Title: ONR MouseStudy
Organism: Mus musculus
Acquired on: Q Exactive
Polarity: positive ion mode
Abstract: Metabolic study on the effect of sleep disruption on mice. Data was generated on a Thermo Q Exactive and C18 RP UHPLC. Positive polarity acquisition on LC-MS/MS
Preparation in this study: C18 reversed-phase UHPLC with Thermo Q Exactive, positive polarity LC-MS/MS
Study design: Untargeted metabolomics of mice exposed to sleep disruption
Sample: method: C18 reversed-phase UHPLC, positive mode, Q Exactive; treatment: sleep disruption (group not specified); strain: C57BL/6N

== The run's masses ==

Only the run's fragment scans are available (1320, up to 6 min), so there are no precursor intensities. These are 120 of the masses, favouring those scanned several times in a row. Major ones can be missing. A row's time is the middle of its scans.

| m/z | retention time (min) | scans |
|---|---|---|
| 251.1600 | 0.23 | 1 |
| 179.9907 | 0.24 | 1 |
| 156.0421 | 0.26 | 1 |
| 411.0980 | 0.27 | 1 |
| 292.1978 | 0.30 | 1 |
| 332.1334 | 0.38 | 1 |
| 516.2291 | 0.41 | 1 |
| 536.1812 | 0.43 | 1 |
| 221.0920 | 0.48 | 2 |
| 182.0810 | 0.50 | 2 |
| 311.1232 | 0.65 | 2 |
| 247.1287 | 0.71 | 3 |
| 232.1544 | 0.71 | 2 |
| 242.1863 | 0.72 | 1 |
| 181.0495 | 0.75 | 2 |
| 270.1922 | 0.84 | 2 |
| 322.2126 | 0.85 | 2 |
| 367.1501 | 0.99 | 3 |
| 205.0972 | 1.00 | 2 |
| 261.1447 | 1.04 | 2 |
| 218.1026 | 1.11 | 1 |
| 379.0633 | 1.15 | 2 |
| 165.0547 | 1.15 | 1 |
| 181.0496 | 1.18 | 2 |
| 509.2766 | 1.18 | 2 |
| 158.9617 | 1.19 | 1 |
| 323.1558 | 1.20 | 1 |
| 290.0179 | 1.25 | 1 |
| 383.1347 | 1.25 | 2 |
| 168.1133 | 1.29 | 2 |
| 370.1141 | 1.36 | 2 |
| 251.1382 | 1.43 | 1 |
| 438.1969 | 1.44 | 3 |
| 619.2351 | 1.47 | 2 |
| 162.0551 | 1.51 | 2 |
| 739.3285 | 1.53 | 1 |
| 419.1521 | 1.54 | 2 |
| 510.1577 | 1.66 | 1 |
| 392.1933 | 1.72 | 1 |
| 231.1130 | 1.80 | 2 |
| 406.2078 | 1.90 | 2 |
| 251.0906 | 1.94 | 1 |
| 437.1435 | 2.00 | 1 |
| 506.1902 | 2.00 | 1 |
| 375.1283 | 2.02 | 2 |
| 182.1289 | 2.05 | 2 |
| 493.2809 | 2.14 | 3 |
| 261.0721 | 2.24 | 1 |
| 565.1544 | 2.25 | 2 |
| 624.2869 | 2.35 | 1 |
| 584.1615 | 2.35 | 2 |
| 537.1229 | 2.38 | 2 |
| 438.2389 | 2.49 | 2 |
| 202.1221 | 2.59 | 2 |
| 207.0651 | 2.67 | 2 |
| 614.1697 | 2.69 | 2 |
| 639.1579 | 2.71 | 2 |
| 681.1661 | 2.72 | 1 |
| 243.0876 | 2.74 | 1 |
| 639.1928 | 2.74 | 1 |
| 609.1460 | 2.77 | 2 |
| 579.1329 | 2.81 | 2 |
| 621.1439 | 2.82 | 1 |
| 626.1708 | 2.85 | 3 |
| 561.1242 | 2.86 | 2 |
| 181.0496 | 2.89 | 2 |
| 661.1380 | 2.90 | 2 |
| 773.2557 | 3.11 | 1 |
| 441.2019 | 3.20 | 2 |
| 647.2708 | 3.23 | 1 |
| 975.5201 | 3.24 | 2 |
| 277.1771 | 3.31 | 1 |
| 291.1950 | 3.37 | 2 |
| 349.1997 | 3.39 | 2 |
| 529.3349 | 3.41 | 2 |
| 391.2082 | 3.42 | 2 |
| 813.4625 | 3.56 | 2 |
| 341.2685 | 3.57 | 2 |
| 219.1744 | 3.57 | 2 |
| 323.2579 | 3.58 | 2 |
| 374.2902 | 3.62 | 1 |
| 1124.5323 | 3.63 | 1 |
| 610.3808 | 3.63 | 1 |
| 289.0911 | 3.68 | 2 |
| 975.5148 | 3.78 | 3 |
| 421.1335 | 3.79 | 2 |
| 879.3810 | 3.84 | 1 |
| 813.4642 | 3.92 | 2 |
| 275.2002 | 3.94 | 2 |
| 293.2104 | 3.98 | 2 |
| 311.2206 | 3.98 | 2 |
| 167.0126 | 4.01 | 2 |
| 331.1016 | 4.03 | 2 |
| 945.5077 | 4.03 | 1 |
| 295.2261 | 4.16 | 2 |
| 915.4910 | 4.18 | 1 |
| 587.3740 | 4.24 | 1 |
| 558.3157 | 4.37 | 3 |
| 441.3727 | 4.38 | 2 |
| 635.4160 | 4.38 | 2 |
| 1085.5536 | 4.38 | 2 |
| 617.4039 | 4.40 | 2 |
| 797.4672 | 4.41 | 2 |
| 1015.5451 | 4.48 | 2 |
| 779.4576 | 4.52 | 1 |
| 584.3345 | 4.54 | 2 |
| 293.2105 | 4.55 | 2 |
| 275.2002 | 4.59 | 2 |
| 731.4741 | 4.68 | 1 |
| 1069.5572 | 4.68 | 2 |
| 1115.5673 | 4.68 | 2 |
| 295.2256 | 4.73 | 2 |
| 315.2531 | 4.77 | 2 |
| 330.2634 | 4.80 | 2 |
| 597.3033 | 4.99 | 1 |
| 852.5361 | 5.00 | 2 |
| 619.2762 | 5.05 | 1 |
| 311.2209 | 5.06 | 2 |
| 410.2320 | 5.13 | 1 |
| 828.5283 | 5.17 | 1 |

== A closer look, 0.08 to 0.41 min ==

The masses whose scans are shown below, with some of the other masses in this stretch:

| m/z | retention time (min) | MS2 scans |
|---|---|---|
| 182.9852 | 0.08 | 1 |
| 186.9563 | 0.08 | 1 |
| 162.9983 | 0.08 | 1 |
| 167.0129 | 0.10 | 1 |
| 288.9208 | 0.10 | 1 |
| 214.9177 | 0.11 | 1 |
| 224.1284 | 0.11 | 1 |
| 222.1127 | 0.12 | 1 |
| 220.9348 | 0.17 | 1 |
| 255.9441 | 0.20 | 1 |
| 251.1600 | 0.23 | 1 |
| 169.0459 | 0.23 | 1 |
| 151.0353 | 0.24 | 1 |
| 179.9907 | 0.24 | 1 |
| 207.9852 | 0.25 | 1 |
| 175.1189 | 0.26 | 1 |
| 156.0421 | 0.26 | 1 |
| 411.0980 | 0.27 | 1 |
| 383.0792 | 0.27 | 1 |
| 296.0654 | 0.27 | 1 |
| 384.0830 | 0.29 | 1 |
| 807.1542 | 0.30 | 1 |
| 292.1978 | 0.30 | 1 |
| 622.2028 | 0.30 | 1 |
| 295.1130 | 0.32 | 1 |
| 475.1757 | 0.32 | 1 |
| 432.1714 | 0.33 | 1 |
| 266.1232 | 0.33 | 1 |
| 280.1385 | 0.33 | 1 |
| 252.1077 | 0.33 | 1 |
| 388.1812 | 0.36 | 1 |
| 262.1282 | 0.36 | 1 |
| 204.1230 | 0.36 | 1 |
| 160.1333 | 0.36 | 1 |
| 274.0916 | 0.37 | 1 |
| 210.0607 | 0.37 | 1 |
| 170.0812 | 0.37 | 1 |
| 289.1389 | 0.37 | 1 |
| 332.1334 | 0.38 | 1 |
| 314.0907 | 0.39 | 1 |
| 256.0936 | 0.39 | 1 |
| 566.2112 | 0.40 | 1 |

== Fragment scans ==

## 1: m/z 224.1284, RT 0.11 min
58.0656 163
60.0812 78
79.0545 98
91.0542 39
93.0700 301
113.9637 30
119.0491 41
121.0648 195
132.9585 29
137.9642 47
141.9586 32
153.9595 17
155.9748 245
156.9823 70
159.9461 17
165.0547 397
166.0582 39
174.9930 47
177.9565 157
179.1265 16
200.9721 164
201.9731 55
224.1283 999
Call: Ion formula C12H18NO3+; adduct and structure open.
Peak formulas, by exact mass: 224.1283 precursor | 165.0547 C9H9O3+ loss of C3H9N | 121.0648 C8H9O+ loss of C4H9NO2 | 119.0491 C8H7O+ loss of C4H11NO2 | 93.0700 C7H9+ loss of C5H9NO3 | 91.0542 C7H7+ loss of C5H11NO3 | 79.0545 C6H7+ loss of C6H11NO3 | 60.0812 C3H10N+ loss of C9H8O3 | 58.0656 C3H8N+ loss of C9H10O3

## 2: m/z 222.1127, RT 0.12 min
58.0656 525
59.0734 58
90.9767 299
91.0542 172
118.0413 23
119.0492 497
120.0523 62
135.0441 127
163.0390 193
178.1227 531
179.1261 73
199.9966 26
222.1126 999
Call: Ion formula C12H16NO3+; adduct and structure open.
Peak formulas, by exact mass: 222.1126 precursor | 178.1227 C11H16NO+ loss of CO2 | 163.0390 C9H7O3+ loss of C3H9N | 135.0441 C8H7O2+ loss of C4H9NO | 119.0492 C8H7O+ loss of C4H9NO2 | 91.0542 C7H7+ loss of C5H9NO3 | 58.0656 C3H8N+ loss of C9H8O3
Possible structures for C12H16NO3 [M]+ (probability): C[N+](C)(C)CC(=O)c1ccc(C(=O)O)cc1 (in silico), p=9% | C[N+](C)(C)C(C(=O)O)C(=O)c1ccccc1 (in silico), p=7% | something else, p=84%

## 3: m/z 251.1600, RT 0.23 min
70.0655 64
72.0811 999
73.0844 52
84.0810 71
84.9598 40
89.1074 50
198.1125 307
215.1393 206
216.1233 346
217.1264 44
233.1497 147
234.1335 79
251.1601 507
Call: Ion C10H23N2O5+, likely [M+H]+ of C10H22N2O5; structure open.
Peak formulas, by exact mass: 251.1601 precursor | 234.1335 C10H20NO5+ loss of NH3 | 233.1497 C10H21N2O4+ loss of H2O | 216.1233 C10H18NO4+ loss of H2O + NH3 | 215.1393 C10H19N2O3+ loss of 2 H2O | 198.1125 C10H16NO3+ loss of 2 H2O + NH3 | 89.1074 C4H13N2+ loss of C6H10O5 | 84.0810 C5H10N+ loss of C5H13NO5 | 72.0811 C4H10N+ loss of C6H13NO5 | 70.0655 C4H8N+ loss of C6H15NO5
Possible structures for C10H22N2O5 [M+H]+ (probability): NCCCCNCC(=O)C(O)C(O)C(O)CO (in silico), p=5% | NCCCCNC1C(O)OC(CO)C(O)C1O (in silico), p=4% | NCCCCNCC1(O)OC(CO)C(O)C1O (in silico), p=4% | NCCCCNC(C=O)C(O)C(O)C(O)CO (in silico), p=3% | something else, p=84%

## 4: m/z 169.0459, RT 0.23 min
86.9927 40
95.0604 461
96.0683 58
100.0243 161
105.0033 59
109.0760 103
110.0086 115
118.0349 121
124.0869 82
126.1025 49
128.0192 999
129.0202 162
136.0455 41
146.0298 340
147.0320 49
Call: Unknown.

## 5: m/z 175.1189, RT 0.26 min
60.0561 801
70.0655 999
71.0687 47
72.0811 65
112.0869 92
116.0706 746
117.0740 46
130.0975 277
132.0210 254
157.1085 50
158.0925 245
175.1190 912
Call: Neutral formula C6H14N4O2 ([M+H]+); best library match Arginine, SMILES N=C(N)NCCCC(N)C(=O)O.
Peak formulas, by exact mass: 175.1190 precursor | 158.0925 C6H12N3O2+ loss of NH3 | 157.1085 C6H13N4O+ loss of H2O | 130.0975 C5H12N3O+ loss of CH3NO | 116.0706 C5H10NO2+ (*CCCC(N)C(=O)O) | 112.0869 C5H10N3+ loss of CH5NO2 | 72.0811 C4H10N+ loss of C2H5N3O2 | 70.0655 C4H8N+ loss of C2H7N3O2

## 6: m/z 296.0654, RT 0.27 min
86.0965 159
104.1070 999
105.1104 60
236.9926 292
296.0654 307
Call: Glycero-3-phosphocholine, C[N+](C)(C)CCOP(=O)([O-])OCC(O)CO; C8H20NO6P, [M+K]+. No standard was run.
Peak formulas, by exact mass: 296.0654 precursor | 236.9926 C5H11KO6P+ (*CCOP(=O)([O-])OCC(O)CO) | 104.1070 C5H14NO+ choline | 86.0965 C5H12N+
Possible structures for C8H20NO6P [M+K]+ (probability): Glycero-3-phosphocholine, C[N+](C)(C)CCOP(=O)([O-])OCC(O)CO, p=95% | something else, p=5%

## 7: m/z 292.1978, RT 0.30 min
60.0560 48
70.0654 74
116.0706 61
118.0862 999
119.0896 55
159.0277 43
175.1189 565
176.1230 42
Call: Low-mass fragments fit 118.0862 C5H12NO2+, 116.0706 C5H10NO2+, 70.0654 C4H8N+.

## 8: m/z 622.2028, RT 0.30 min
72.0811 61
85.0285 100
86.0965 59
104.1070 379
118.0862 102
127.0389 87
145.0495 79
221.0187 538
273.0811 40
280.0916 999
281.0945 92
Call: Low-mass fragments fit 118.0862 C5H12NO2+, 104.1070 C5H14NO+, 86.0965 C5H12N+, 85.0285 C4H5O2+, 72.0811 C4H10N+.

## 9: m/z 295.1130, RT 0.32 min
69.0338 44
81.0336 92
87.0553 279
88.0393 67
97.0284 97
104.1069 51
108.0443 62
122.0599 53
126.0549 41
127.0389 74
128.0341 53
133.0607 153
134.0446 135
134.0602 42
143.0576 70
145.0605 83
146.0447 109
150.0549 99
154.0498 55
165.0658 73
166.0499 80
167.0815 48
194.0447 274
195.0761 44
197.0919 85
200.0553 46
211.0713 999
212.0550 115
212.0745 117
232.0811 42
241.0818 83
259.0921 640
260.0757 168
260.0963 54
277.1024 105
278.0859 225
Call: Ion C10H19N2O8+, likely [M+H]+ of C10H18N2O8; structure open.
Peak formulas, by exact mass: 278.0859 C10H16NO8+ loss of NH3 | 277.1024 C10H17N2O7+ loss of H2O | 260.0757 C10H14NO7+ loss of H2O + NH3 | 259.0921 C10H15N2O6+ loss of 2 H2O | 241.0818 C10H13N2O5+ loss of 3 H2O | 232.0811 C9H14NO6+ loss of CH5NO2 | 212.0550 C9H10NO5+ | 211.0713 C9H11N2O4+ | 200.0553 C8H10NO5+ | 197.0919 C9H13N2O3+ | 195.0761 C9H11N2O3+ | 194.0447 C9H8NO4+ | 167.0815 C8H11N2O2+ | 166.0499 C8H8NO3+ | 165.0658 C8H9N2O2+ | 154.0498 C7H8NO3+ | 150.0549 C8H8NO2+ | 146.0447 C5H8NO4+ loss of C5H11NO4 | 145.0605 C5H9N2O3+ loss of C5H10O5 | 134.0602 C8H8NO+ | 134.0446 C4H8NO4+ loss of C6H11NO4 | 133.0607 C4H9N2O3+ loss of C6H10O5 | 128.0341 C5H6NO3+ loss of C5H13NO5 | 127.0389 C6H7O3+ loss of C4H12N2O5 | 126.0549 C6H8NO2+ loss of C4H11NO6 | 122.0599 C7H8NO+ | 108.0443 C6H6NO+ | 104.1069 C5H14NO+ loss of C5H5NO7 | 97.0284 C5H5O2+ loss of C5H14N2O6 | 88.0393 C3H6NO2+ | 87.0553 C3H7N2O+ | 81.0336 C5H5O+ | 69.0338 C4H5O+
Possible structures for C10H18N2O8 [M+H]+ (probability): Fructose-asparagine, NC(=O)CC(NCC(=O)C(O)C(O)C(O)CO)C(=O)O, p=31% | NC(=O)CC(NCC1(O)OCC(O)C(O)C1O)C(=O)O, p=4% | NC(=O)CC(NC(C=O)C(O)C(O)C(O)CO)C(=O)O (in silico), p=4% | something else, p=61%

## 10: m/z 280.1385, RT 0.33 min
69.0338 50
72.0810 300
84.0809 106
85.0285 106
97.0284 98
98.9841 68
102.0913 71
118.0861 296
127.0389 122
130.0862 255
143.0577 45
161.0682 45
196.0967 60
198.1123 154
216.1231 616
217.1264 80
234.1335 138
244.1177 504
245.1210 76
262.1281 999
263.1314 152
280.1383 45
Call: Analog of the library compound (CC(C)(C)C(N)C(=O)OCC(=O)C(O)C(O)C(O)CO); mass difference -14.0157, -CH2. So [M+H]+ of C11H21NO7. The formula is firmer than the structure.
Peak formulas, by exact mass: 280.1383 precursor | 262.1281 C11H20NO6+ loss of H2O | 244.1177 C11H18NO5+ loss of 2 H2O | 234.1335 C10H20NO5+ loss of CH2O2 | 216.1231 C10H18NO4+ loss of CH2O2 + H2O | 198.1123 C10H16NO3+ | 196.0967 C10H14NO3+ | 130.0862 C6H12NO2+ loss of C5H10O5 | 118.0861 C5H12NO2+ loss of C6H10O5 | 102.0913 C5H12NO+ loss of C6H10O6 | 97.0284 C5H5O2+ | 85.0285 C4H5O2+ loss of C7H17NO5 | 84.0809 C5H10N+ loss of C6H12O7 | 72.0810 C4H10N+

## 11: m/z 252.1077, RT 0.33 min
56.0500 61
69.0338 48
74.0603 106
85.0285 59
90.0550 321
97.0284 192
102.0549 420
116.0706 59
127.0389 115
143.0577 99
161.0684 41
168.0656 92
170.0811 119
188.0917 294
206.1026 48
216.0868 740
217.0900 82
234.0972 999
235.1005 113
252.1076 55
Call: Ion C9H18NO7+, likely [M+H]+ of C9H17NO7; structure open.
Peak formulas, by exact mass: 252.1076 precursor | 234.0972 C9H16NO6+ loss of H2O | 216.0868 C9H14NO5+ loss of 2 H2O | 206.1026 C8H16NO5+ loss of CH2O2 | 188.0917 C8H14NO4+ loss of CH2O2 + H2O | 170.0811 C8H12NO3+ | 168.0656 C8H10NO3+ | 127.0389 C6H7O3+ | 116.0706 C5H10NO2+ loss of C4H8O5 | 102.0549 C4H8NO2+ loss of C5H10O5 | 97.0284 C5H5O2+ | 90.0550 C3H8NO2+ loss of C6H10O5 | 85.0285 C4H5O2+ loss of C5H13NO5 | 74.0603 C3H8NO+ loss of C6H10O6 | 69.0338 C4H5O+ loss of C5H13NO6 | 56.0500 C3H6N+ loss of C6H12O7
Possible structures for C9H17NO7 [M+H]+ (probability): N-(1-Deoxy-1-fructosyl)alanine, CC(NCC1(O)OC(CO)C(O)C1O)C(=O)O, p=17% | N-(1-deoxy-fructopyranos-1-yl)-alanine betaine, CC(NCC1(O)OCC(O)C(O)C1O)C(=O)O, p=11% | CC(NCC(=O)C(O)C(O)C(O)CO)C(=O)O, p=6% | CC(NC(C=O)C(O)C(O)C(O)CO)C(=O)O, p=4% | CC(NC1(CO)OCC(O)C(O)C1O)C(=O)O, p=4% | something else, p=58%

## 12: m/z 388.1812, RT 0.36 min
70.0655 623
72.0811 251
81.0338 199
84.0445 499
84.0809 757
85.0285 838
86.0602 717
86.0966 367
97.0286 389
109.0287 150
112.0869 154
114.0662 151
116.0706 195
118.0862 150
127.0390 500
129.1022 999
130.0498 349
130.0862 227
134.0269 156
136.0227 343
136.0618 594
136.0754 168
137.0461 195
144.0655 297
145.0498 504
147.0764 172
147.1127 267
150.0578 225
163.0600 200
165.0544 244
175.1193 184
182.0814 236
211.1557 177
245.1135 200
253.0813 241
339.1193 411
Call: Low-mass fragments fit 147.1127 C6H15N2O2+, 147.0764 C5H11N2O3+, 144.0655 C6H10NO3+, 130.0498 C5H8NO3+, 118.0862 C5H12NO2+, 116.0706 C5H10NO2+, 109.0287 C6H5O2+, 97.0286 C5H5O2+, 86.0966 C5H12N+, 86.0602 C4H8NO+, 85.0285 C4H5O2+, 84.0809 C5H10N+, 84.0445 C4H6NO+, 81.0338 C5H5O+, 72.0811 C4H10N+, 70.0655 C4H8N+.

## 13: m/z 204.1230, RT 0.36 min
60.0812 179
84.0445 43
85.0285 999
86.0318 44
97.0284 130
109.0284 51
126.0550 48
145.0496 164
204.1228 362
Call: Ion formula C9H18NO4+; adduct and structure open.
Peak formulas, by exact mass: 204.1228 precursor | 145.0496 C6H9O4+ loss of C3H9N | 126.0550 C6H8NO2+ | 109.0284 C6H5O2+ | 97.0284 C5H5O2+ | 85.0285 C4H5O2+ loss of C5H13NO2 | 84.0445 C4H6NO+ loss of C5H12O3 | 60.0812 C3H10N+ loss of C6H8O4

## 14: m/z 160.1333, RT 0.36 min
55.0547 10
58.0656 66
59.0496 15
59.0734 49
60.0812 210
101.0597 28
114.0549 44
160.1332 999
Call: Ion formula C8H18NO2+; adduct and structure open.
Peak formulas, by exact mass: 160.1332 precursor | 101.0597 C5H9O2+ loss of C3H9N | 60.0812 C3H10N+ loss of C5H8O2 | 59.0496 C3H7O+ loss of C5H11NO | 58.0656 C3H8N+ loss of C5H10O2 | 55.0547 C4H7+ loss of C4H11NO2

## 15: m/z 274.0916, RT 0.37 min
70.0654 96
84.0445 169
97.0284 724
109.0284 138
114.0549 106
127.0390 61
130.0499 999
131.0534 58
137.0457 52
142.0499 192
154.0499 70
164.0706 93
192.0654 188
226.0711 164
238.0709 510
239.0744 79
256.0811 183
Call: Appears at about the same time as scan 11, and the two masses fit one molecule, C9H17NO7, as [M+H]+ there and [M+Na]+ here. Without that clue: Ion formula C11H16NO7+; adduct and structure open.
Peak formulas, by exact mass: 256.0811 C11H14NO6+ loss of H2O | 238.0709 C11H12NO5+ loss of 2 H2O | 226.0711 C10H12NO5+ loss of CH4O2 | 192.0654 C10H10NO3+ | 164.0706 C9H10NO2+ loss of C2H6O5 | 154.0499 C7H8NO3+ loss of C4H8O4 | 142.0499 C6H8NO3+ loss of C5H8O4 | 130.0499 C5H8NO3+ loss of C6H8O4 | 127.0390 C6H7O3+ loss of C5H9NO4 | 114.0549 C5H8NO2+ loss of C6H8O5 | 109.0284 C6H5O2+ loss of C5H11NO5 | 97.0284 C5H5O2+ loss of C6H11NO5 | 84.0445 C4H6NO+ loss of C7H10O6 | 70.0654 C4H8N+
Possible structures for C11H17NO8 [M+H-H2O]+ (probability): N-Fructosyl pyroglutamate, O=C(O)C1CCC(=O)N1CC1(O)OC(CO)C(O)C1O, p=12% | O=C(O)C1CCC(=O)N1CC1(O)OCC(O)C(O)C1O, p=7% | O=C(CN1C(=O)CCC1C(=O)O)C(O)C(O)C(O)CO, p=4% | something else, p=77%

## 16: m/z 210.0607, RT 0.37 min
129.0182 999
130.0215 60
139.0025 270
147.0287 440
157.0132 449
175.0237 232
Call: [M+NH4]+, C6H8O7, O=C(O)CC(O)(CC(=O)O)C(=O)O, Citric acid [level 2] Regioisomers cannot be ruled out by MS2.
Peak formulas, by exact mass: 175.0237 C6H7O6+ loss of H2O + NH3 | 157.0132 C6H5O5+ loss of 2 H2O + NH3 | 147.0287 C5H7O5+ loss of CH5NO2 | 129.0182 C5H5O4+

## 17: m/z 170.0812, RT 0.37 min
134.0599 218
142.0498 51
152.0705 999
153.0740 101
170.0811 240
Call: Ion formula C8H12NO3+; adduct and structure open.
Peak formulas, by exact mass: 170.0811 precursor | 152.0705 C8H10NO2+ loss of H2O | 142.0498 C6H8NO3+ loss of C2H4 | 134.0599 C8H8NO+ loss of 2 H2O

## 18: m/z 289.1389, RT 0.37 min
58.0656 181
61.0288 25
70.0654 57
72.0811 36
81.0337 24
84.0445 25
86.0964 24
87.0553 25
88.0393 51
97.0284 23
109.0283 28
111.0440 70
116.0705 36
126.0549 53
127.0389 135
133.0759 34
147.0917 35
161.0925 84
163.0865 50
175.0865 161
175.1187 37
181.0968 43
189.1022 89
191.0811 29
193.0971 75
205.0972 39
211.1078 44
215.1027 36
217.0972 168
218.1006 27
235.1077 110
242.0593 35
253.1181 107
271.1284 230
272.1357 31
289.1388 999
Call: Ion C12H21N2O6+, likely [M+H]+ of C12H20N2O6; structure open.
Peak formulas, by exact mass: 289.1388 precursor | 272.1357 C12H20N2O5+• | 271.1284 C12H19N2O5+ loss of H2O | 253.1181 C12H17N2O4+ loss of 2 H2O | 235.1077 C12H15N2O3+ loss of 3 H2O | 217.0972 C12H13N2O2+ | 215.1027 C9H15N2O4+ loss of C3H6O2 | 211.1078 C10H15N2O3+ loss of C2H6O3 | 205.0972 C11H13N2O2+ | 193.0971 C10H13N2O2+ | 191.0811 C10H11N2O2+ | 189.1022 C11H13N2O+ | 181.0968 C9H13N2O2+ loss of C3H8O4 | 175.0865 C10H11N2O+ | 163.0865 C9H11N2O+ | 161.0925 C6H13N2O3+ loss of C6H8O3 | 147.0917 C9H11N2+ | 133.0759 C8H9N2+ | 127.0389 C6H7O3+ loss of C6H14N2O3 | 126.0549 C6H8NO2+ loss of C6H13NO4 | 116.0705 C5H10NO2+ loss of C7H11NO4 | 111.0440 C6H7O2+ loss of C6H14N2O4 | 109.0283 C6H5O2+ loss of C6H16N2O4 | 97.0284 C5H5O2+ loss of C7H16N2O4 | 88.0393 C3H6NO2+ | 87.0553 C3H7N2O+ | 86.0964 C5H12N+ | 84.0445 C4H6NO+ | 81.0337 C5H5O+ | 72.0811 C4H10N+ | 70.0654 C4H8N+ | 61.0288 C2H5O2+ | 58.0656 C3H8N+
Possible structures for C12H20N2O6 [M+H]+ (probability): 1-[5-(3,4-dihydroxybutyl)pyrazin-2-yl]butane-1,2,3,4-tetrol, OCC(O)CCc1cnc(C(O)C(O)C(O)CO)cn1, p=6% | 4-[6-(2,3,4-trihydroxybutyl)pyrazin-2-yl]butane-1,2,3-triol, OCC(O)C(O)Cc1cncc(CC(O)C(O)CO)n1, p=5% | 4-[5-(2,3,4-trihydroxybutyl)pyrazin-2-yl]butane-1,2,3-triol, OCC(O)C(O)Cc1cnc(CC(O)C(O)CO)cn1 (in silico), p=3% | something else, p=86%

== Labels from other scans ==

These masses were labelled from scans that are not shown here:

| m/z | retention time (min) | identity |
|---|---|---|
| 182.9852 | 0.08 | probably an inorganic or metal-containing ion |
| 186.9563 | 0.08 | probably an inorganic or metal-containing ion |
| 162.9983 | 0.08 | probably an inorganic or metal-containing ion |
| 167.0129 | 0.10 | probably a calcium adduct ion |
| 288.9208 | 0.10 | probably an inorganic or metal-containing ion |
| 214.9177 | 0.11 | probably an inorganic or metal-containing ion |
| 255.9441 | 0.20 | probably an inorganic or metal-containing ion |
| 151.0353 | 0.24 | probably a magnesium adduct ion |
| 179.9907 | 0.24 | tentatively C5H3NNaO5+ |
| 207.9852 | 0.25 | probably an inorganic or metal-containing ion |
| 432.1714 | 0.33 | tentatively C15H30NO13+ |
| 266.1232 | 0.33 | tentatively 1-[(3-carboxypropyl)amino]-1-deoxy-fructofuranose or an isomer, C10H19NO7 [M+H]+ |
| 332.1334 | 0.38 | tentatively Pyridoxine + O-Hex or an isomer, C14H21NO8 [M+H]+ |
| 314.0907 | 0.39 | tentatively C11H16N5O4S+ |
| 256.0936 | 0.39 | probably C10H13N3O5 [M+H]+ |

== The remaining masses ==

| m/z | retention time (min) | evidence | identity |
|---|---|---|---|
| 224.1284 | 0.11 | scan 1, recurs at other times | C12H18NO3+ (perhaps background, or a peak's tail) |
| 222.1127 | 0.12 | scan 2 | C12H16NO3+ |
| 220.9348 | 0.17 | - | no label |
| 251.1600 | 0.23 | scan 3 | probably C10H22N2O5 [M+H]+ |
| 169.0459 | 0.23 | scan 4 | no label |
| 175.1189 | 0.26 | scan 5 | putatively Arginine, C6H14N4O2 [M+H]+ |
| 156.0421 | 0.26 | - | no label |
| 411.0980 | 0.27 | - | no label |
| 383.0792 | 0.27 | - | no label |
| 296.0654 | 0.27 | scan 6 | Glycero-3-phosphocholine, C8H20NO6P [M+K]+ |
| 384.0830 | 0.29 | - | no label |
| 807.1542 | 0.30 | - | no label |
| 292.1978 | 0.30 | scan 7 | no label |
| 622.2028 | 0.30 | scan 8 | no label |
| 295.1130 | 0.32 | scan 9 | probably C10H18N2O8 [M+H]+ |
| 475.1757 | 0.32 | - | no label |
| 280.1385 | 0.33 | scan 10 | probably C11H21NO7 [M+H]+ |
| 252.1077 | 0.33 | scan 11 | probably C9H17NO7 [M+H]+ |
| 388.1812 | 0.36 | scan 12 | no label |
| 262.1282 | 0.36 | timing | probably [M+H-H2O]+ of the molecule that gives 280.1385 (C11H21NO7) |
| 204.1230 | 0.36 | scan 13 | C9H18NO4+ |
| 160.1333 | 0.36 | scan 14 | C8H18NO2+ |
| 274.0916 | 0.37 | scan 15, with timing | C11H16NO7+, though it may just be [M+Na]+ of the molecule that gives 252.1077 (C9H17NO7) |
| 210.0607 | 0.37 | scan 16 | putatively Citric acid, C6H8O7 [M+NH4]+ |
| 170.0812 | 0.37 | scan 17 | C8H12NO3+ |
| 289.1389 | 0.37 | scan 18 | probably C12H20N2O6 [M+H]+ |
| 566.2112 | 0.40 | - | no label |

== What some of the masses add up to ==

- At 0.33 min, 2 masses probably come from one molecule, C11H21NO7: 280.1385 [M+H]+ and 262.1282 [M+H-H2O]+.